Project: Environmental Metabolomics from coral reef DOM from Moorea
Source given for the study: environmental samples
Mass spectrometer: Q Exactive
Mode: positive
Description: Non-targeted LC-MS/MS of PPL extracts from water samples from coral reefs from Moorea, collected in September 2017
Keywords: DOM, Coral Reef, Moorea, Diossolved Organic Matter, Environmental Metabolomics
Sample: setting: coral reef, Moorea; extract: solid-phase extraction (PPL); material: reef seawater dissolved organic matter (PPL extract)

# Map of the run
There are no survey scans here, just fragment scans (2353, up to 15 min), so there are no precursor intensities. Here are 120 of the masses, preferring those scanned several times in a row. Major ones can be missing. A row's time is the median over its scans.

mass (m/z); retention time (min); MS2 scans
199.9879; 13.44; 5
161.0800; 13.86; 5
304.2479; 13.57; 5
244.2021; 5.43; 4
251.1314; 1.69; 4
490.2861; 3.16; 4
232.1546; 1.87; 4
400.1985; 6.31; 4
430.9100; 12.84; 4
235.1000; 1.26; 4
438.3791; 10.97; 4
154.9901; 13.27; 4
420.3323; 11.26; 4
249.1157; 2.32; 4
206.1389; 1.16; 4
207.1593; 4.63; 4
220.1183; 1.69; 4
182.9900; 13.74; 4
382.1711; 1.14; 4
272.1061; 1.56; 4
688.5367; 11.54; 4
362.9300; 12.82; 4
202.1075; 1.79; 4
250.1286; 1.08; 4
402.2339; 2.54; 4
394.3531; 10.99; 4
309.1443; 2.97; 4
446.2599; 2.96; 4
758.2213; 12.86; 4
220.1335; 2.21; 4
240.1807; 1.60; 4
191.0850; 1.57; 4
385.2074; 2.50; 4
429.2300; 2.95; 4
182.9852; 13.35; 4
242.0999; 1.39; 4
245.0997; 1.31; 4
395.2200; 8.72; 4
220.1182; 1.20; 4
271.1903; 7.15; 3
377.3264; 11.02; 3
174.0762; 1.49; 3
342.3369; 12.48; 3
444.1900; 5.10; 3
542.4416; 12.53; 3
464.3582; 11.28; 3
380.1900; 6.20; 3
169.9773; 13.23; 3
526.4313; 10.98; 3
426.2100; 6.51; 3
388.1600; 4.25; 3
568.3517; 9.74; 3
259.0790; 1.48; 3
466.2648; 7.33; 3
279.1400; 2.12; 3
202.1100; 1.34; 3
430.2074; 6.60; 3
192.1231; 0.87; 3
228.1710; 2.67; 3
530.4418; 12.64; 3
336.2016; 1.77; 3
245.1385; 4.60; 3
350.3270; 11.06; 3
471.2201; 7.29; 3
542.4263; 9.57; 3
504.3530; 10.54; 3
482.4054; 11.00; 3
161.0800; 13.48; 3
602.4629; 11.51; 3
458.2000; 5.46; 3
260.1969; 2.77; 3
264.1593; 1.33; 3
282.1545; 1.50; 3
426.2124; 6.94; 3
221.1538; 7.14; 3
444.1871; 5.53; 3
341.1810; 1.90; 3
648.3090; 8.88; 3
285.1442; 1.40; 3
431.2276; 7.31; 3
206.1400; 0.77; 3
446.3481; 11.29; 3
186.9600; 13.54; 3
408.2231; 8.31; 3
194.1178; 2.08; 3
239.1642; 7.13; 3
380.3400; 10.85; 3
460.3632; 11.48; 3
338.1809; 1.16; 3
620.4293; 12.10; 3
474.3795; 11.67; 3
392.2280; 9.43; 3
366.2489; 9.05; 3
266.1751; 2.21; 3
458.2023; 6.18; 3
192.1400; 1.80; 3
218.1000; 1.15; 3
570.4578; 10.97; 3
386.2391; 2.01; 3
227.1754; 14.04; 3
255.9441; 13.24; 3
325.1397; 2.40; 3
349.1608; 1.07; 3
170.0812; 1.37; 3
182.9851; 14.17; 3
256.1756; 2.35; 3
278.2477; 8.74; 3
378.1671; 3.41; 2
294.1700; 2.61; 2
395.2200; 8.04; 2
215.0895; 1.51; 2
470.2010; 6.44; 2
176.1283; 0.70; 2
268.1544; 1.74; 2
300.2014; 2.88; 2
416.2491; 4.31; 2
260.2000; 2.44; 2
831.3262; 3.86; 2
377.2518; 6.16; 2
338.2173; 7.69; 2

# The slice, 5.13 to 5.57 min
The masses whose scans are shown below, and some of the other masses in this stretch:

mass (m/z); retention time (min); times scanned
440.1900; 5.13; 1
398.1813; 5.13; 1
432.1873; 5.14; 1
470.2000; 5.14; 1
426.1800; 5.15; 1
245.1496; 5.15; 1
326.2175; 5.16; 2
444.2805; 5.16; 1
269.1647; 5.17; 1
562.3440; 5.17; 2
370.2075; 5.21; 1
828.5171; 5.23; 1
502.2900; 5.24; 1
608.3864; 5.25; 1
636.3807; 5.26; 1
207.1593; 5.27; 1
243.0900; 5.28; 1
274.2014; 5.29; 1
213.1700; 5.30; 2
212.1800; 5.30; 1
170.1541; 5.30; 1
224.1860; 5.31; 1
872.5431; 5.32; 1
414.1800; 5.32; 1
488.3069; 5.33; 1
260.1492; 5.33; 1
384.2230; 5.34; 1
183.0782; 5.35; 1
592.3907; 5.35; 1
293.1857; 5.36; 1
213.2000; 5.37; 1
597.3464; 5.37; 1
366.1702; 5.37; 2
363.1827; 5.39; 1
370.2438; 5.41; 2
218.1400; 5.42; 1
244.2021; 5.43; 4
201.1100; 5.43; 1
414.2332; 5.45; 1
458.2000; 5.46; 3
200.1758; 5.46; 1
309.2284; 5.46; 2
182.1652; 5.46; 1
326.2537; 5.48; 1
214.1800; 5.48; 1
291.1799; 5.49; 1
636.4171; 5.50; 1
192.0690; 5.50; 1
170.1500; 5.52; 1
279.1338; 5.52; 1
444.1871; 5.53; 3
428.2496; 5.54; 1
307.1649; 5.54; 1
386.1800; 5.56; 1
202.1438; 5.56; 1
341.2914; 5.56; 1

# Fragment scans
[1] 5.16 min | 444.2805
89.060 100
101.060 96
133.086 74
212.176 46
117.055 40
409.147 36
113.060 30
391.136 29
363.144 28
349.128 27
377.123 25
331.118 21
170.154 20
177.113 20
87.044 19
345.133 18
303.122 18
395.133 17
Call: Ion formula C19H42NO10+; adduct and structure open. A better scan would help confirm this.

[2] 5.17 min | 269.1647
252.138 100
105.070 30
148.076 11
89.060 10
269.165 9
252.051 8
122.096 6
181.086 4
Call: Mass differences fit NH3 to 252.138. Peaks explained: 252.138 C17H18NO+, 148.076 C9H10NO+, 122.096 C8H12N+, 105.070 C8H9+. Likely 2-(2-aminoethyl)-N-(2-phenylethyl)benzamide, NCCc1ccccc1C(=O)NCCc1ccccc1 (C17H20N2O, [M+H]+). Class: Benzene and substituted derivatives.
Chance of each structure for C17H20N2O [M+H]+: 2-(2-aminoethyl)-N-(2-phenylethyl)benzamide, NCCc1ccccc1C(=O)NCCc1ccccc1: 0.73; other: 0.27

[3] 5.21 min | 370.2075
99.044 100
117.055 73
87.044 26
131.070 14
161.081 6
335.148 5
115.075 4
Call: Fragments: 161.081 C7H13O4+, 131.070 C6H11O3+, 117.055 C5H9O3+, 99.044 C5H7O2+, 87.044 C4H7O2+. Tentatively COC(=O)CCOCCOCCOCCOCCOCCC(=O)O or a related isomer (C15H28O9, [M+NH4]+).
Chance of each structure for C15H28O9 [M+NH4]+: COC(=O)CCOCCOCCOCCOCCOCCC(=O)O: 0.36; COC(=O)CCOCCOCCOCCOCCOCC(=O)OC: 0.16; other: 0.48

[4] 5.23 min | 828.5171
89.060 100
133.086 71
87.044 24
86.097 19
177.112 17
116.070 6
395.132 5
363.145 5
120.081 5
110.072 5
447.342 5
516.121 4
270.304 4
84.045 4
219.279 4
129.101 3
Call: Fragment formulas: 133.086 C6H13O3+, 89.060 C4H9O2+, 87.044 C4H7O2+. Tentatively OCCOCCOCCOCCOCCOCCOCCOCCOCCOCCOCCOCCOCCOCCOCCOCCOCCOCCO (C36H74O19, [M+NH4]+). Class: Organooxygen compounds.
Chance of each structure for C36H74O19 [M+NH4]+: OCCOCCOCCOCCOCCOCCOCCOCCOCCOCCOCCOCCOCCOCCOCCOCCOCCOCCO: 0.67; other: 0.33

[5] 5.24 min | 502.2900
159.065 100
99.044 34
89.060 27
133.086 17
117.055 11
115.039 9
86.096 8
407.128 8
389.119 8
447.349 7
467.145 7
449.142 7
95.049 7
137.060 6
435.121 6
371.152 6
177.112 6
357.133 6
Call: Small ions: 159.065 C7H11O4+, 133.086 C6H13O3+, 117.055 C5H9O3+, 99.044 C5H7O2+, 89.060 C4H9O2+. Possible markers: 133.086 (polyethylene glycol unit), 89.060 (polyethylene glycol unit). Tentative formulas, best first: C23H46NNaO7P+ 0.42.

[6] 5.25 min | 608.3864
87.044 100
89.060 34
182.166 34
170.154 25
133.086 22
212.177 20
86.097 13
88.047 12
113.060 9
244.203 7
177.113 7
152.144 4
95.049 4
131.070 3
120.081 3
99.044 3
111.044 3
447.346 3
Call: Ion formula probably C26H58NO14+. A better scan would help confirm this.

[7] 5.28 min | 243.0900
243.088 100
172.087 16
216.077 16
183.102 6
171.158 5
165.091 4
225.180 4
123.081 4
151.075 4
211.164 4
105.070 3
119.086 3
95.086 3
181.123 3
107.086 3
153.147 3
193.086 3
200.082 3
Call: Small ions: 165.091 C10H13O2+, 151.075 C9H11O2+, 123.081 C8H11O+, 119.086 C9H11+, 105.070 C8H9+.

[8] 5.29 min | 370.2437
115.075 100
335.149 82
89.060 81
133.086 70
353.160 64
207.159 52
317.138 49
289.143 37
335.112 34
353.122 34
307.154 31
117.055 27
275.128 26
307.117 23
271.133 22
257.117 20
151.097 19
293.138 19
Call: Assigned product ions: 207.159 C10H23O4+, 133.086 C6H13O3+, 115.075 C6H11O2+, 89.060 C4H9O2+. C16H36NO8+; most likely C16H32O8 as [M+NH4]+. No structure assigned. Much of the strong signal is not assigned to this ion.

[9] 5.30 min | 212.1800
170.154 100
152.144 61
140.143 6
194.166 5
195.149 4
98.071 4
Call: Unassigned.

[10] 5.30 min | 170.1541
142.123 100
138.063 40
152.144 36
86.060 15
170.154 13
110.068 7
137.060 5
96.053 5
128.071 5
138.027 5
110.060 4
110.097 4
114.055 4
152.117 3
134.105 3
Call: Mass differences fit H2O to 152.144, C2H4 to 142.123. Fragment formulas: 152.144 C10H18N+, 142.123 C8H16NO+, 86.060 C4H8NO+. C10H20NO+; most likely C10H19NO as [M+H]+. No structure assigned.

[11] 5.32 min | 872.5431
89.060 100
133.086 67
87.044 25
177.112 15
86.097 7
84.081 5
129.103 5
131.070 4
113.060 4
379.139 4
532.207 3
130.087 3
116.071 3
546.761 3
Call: Fragment formulas: 177.112 C8H17O4+, 133.086 C6H13O3+, 89.060 C4H9O2+, 87.044 C4H7O2+. Likely OCCOCCOCCOCCOCCOCCOCCOCCOCCOCCOCCOCCOCCOCCOCCOCCOCCOCCOCCO (C38H78O20, [M+NH4]+). Class: Organooxygen compounds.
Chance of each structure for C38H78O20 [M+NH4]+: OCCOCCOCCOCCOCCOCCOCCOCCOCCOCCOCCOCCOCCOCCOCCOCCOCCOCCOCCO: 0.72; other: 0.28

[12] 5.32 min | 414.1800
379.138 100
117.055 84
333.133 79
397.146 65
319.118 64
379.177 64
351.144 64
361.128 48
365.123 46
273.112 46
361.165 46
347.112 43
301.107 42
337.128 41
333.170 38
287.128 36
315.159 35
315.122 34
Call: Reads as metal adduct ion.

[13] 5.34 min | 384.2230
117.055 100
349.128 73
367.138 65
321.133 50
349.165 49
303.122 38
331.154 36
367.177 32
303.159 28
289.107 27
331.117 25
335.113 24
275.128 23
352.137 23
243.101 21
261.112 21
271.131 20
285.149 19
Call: C16H34NO9+; most likely C16H30O9 as [M+NH4]+. No structure assigned. Much of the strong signal is not assigned to this ion.

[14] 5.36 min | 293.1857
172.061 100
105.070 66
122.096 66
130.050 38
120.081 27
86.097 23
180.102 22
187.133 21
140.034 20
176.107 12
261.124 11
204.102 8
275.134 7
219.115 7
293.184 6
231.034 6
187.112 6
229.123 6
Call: Fragments: 130.050 C5H8NO3+, 122.096 C8H12N+, 120.081 C8H10N+, 105.070 C8H9+. Ion formula C16H25N2O3+; adduct and structure open.

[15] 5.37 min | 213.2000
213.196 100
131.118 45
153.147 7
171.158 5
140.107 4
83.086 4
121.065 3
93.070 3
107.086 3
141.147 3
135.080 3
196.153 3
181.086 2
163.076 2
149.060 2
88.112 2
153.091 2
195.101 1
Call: Not annotated.

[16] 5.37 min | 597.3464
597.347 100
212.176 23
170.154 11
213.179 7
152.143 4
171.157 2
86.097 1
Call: Ion formula C26H54NaO13+; adduct and structure open. This ion alone may not settle the call.

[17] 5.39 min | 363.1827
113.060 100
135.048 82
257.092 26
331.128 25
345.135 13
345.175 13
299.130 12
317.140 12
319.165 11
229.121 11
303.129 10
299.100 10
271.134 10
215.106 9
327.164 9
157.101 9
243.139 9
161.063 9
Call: Small ions: 157.101 C12H13+, 113.060 C6H9O2+.

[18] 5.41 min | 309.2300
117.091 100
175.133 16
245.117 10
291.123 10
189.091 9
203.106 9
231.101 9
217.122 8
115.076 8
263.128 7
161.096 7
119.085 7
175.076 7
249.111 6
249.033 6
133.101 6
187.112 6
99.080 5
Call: Small ions: 133.101 C10H13+, 119.085 C9H11+, 117.091 C6H13O2+, 99.080 C6H11O+.

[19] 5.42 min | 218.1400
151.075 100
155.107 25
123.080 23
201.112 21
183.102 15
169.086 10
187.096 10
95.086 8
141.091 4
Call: Small ions: 155.107 C9H15O2+, 95.086 C7H11+.

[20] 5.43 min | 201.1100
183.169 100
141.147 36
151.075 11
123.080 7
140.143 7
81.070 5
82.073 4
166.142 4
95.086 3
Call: Not annotated.

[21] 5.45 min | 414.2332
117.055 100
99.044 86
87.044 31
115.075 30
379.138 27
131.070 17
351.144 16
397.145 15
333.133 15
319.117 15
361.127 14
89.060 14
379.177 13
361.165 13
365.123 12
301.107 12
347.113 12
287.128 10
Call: C17H36NO10+; most likely C17H32O10 as [M+NH4]+. No structure assigned. A better scan would help confirm this.

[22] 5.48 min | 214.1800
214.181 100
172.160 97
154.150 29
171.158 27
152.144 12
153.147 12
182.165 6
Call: Ion formula probably C12H24NO2+. Possibly formed in the source. Much of the strong signal is not assigned to this ion.

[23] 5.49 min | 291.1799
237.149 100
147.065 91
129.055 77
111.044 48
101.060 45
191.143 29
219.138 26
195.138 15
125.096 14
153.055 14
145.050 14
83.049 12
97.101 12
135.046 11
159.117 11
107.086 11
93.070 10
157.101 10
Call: Mass differences fit 3 H2O to 237.149. C14H27O6+; most likely C14H26O6 as [M+H]+. No structure assigned. Class: Fatty Acyls. A better scan would help confirm this.

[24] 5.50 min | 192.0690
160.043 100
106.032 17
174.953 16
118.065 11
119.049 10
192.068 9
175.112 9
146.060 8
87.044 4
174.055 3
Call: Mass differences fit CH4O to 160.043. Assigned product ions: 160.043 C6H10NO2S+, 106.032 C3H8NOS+. C7H14NO3S+; most likely C7H13NO3S as [M+H]+. No structure assigned.

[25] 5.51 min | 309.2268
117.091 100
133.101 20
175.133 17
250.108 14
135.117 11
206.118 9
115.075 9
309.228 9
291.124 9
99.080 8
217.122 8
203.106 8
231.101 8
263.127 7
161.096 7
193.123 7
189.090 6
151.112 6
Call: C15H33O6+; most likely C15H32O6 as [M+H]+. No structure assigned. A better scan would help confirm this.

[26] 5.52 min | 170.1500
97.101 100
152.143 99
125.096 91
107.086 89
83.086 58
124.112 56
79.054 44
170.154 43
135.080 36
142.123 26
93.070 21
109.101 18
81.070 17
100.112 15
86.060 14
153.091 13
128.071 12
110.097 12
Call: Unknown.

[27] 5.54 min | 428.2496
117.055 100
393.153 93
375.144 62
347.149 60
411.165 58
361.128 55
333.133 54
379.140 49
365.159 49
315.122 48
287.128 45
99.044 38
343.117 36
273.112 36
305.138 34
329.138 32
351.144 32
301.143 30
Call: Assigned product ions: 117.055 C5H9O3+, 99.044 C5H7O2+. Ion formula probably C18H38NO10+. Much of the strong signal is not assigned to this ion.

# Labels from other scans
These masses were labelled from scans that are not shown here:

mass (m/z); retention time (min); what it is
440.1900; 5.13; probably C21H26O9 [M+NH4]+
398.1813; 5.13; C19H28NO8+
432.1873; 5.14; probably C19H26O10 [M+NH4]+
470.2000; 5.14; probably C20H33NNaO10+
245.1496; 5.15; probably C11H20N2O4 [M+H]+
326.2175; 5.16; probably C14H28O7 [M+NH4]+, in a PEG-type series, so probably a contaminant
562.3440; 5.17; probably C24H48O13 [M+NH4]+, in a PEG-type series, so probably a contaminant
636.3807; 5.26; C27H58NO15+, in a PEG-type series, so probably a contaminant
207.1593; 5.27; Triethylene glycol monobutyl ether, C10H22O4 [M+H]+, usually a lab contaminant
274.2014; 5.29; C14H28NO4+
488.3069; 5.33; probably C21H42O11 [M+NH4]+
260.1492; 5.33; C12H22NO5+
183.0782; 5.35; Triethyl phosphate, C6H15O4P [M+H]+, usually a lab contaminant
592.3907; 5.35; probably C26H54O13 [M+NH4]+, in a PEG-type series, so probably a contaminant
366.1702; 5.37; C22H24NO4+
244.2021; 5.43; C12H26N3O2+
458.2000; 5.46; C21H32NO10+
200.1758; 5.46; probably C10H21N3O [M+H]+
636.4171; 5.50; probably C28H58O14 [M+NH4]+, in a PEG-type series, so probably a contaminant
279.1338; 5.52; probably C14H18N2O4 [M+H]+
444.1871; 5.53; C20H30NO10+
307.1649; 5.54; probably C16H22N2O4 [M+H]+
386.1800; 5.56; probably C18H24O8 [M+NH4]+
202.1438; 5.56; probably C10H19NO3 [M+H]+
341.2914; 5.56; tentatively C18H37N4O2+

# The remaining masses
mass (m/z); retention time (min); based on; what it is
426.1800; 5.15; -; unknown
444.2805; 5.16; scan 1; probably C19H42NO10+
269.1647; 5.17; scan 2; likely 2-(2-aminoethyl)-N-(2-phenylethyl)benzamide, C17H20N2O [M+H]+
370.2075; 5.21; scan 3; tentatively COC(=O)CCOCCOCCOCCOCCOCCC(=O)O or an isomer, C15H28O9 [M+NH4]+, usually a lab contaminant
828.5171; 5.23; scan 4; tentatively OCCOCCOCCOCCOCCOCCOCCOCCOCCOCCOCCOCCOCCOCCOCCOCCOCCOCCO, C36H74O19 [M+NH4]+, usually a lab contaminant
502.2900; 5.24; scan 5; unknown
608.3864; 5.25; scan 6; tentatively C26H58NO14+, in a PEG-type series, so probably a contaminant
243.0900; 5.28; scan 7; unknown
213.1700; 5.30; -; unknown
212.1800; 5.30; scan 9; unknown
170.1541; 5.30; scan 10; probably C10H19NO [M+H]+
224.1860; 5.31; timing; probably [M+NH4]+ of the molecule that gives 207.1593 (Triethylene glycol monobutyl ether), usually a lab contaminant
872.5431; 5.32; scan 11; likely OCCOCCOCCOCCOCCOCCOCCOCCOCCOCCOCCOCCOCCOCCOCCOCCOCCOCCOCCO, C38H78O20 [M+NH4]+, usually a lab contaminant
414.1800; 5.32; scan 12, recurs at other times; probably a metal adduct ion (perhaps background, or a peak's tail)
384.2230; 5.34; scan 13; probably C16H30O9 [M+NH4]+ (the spectrum may be mixed)
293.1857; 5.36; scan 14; C16H25N2O3+
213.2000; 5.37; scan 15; unknown
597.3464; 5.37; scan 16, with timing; probably [M+Na]+ of the molecule that gives 592.3907 (C26H54O13), in a PEG-type series, so probably a contaminant
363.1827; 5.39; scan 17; unknown
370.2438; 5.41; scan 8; probably C16H32O8 [M+NH4]+ (the spectrum may be mixed), in a PEG-type series, so probably a contaminant
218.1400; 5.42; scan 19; unknown
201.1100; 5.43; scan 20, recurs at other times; unknown (perhaps background, or a peak's tail)
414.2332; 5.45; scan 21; probably C17H32O10 [M+NH4]+, in a PEG-type series, so probably a contaminant
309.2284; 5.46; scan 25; probably C15H32O6 [M+H]+
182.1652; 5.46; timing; probably [M+H-H2O]+ of the molecule that gives 200.1758 (C10H21N3O)
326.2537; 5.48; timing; probably [M+NH4]+ of the molecule that gives 309.2284 (C15H32O6)
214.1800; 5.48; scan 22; tentatively C12H24NO2+ (the spectrum may be mixed)
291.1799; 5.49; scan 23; probably C14H26O6 [M+H]+
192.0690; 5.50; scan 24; probably C7H13NO3S [M+H]+
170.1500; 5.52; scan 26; unknown
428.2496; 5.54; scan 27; tentatively C18H38NO10+ (the spectrum may be mixed)

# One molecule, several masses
- At 5.27 min, 2 masses probably come from one molecule, Triethylene glycol monobutyl ether (C10H22O4), usually a lab contaminant: 207.1593 [M+H]+ and 224.1860 [M+NH4]+.
- At 5.35 min, 2 masses probably come from one molecule, C26H54O13, in a PEG-type series, so probably a contaminant: 592.3907 [M+NH4]+ and 597.3464 [M+Na]+.
- At 5.46 min, 2 masses probably come from one molecule, C10H21N3O: 200.1758 [M+H]+ and 182.1652 [M+H-H2O]+.
- At 5.46 min, 2 masses probably come from one molecule, C15H32O6: 309.2284 [M+H]+ and 326.2537 [M+NH4]+.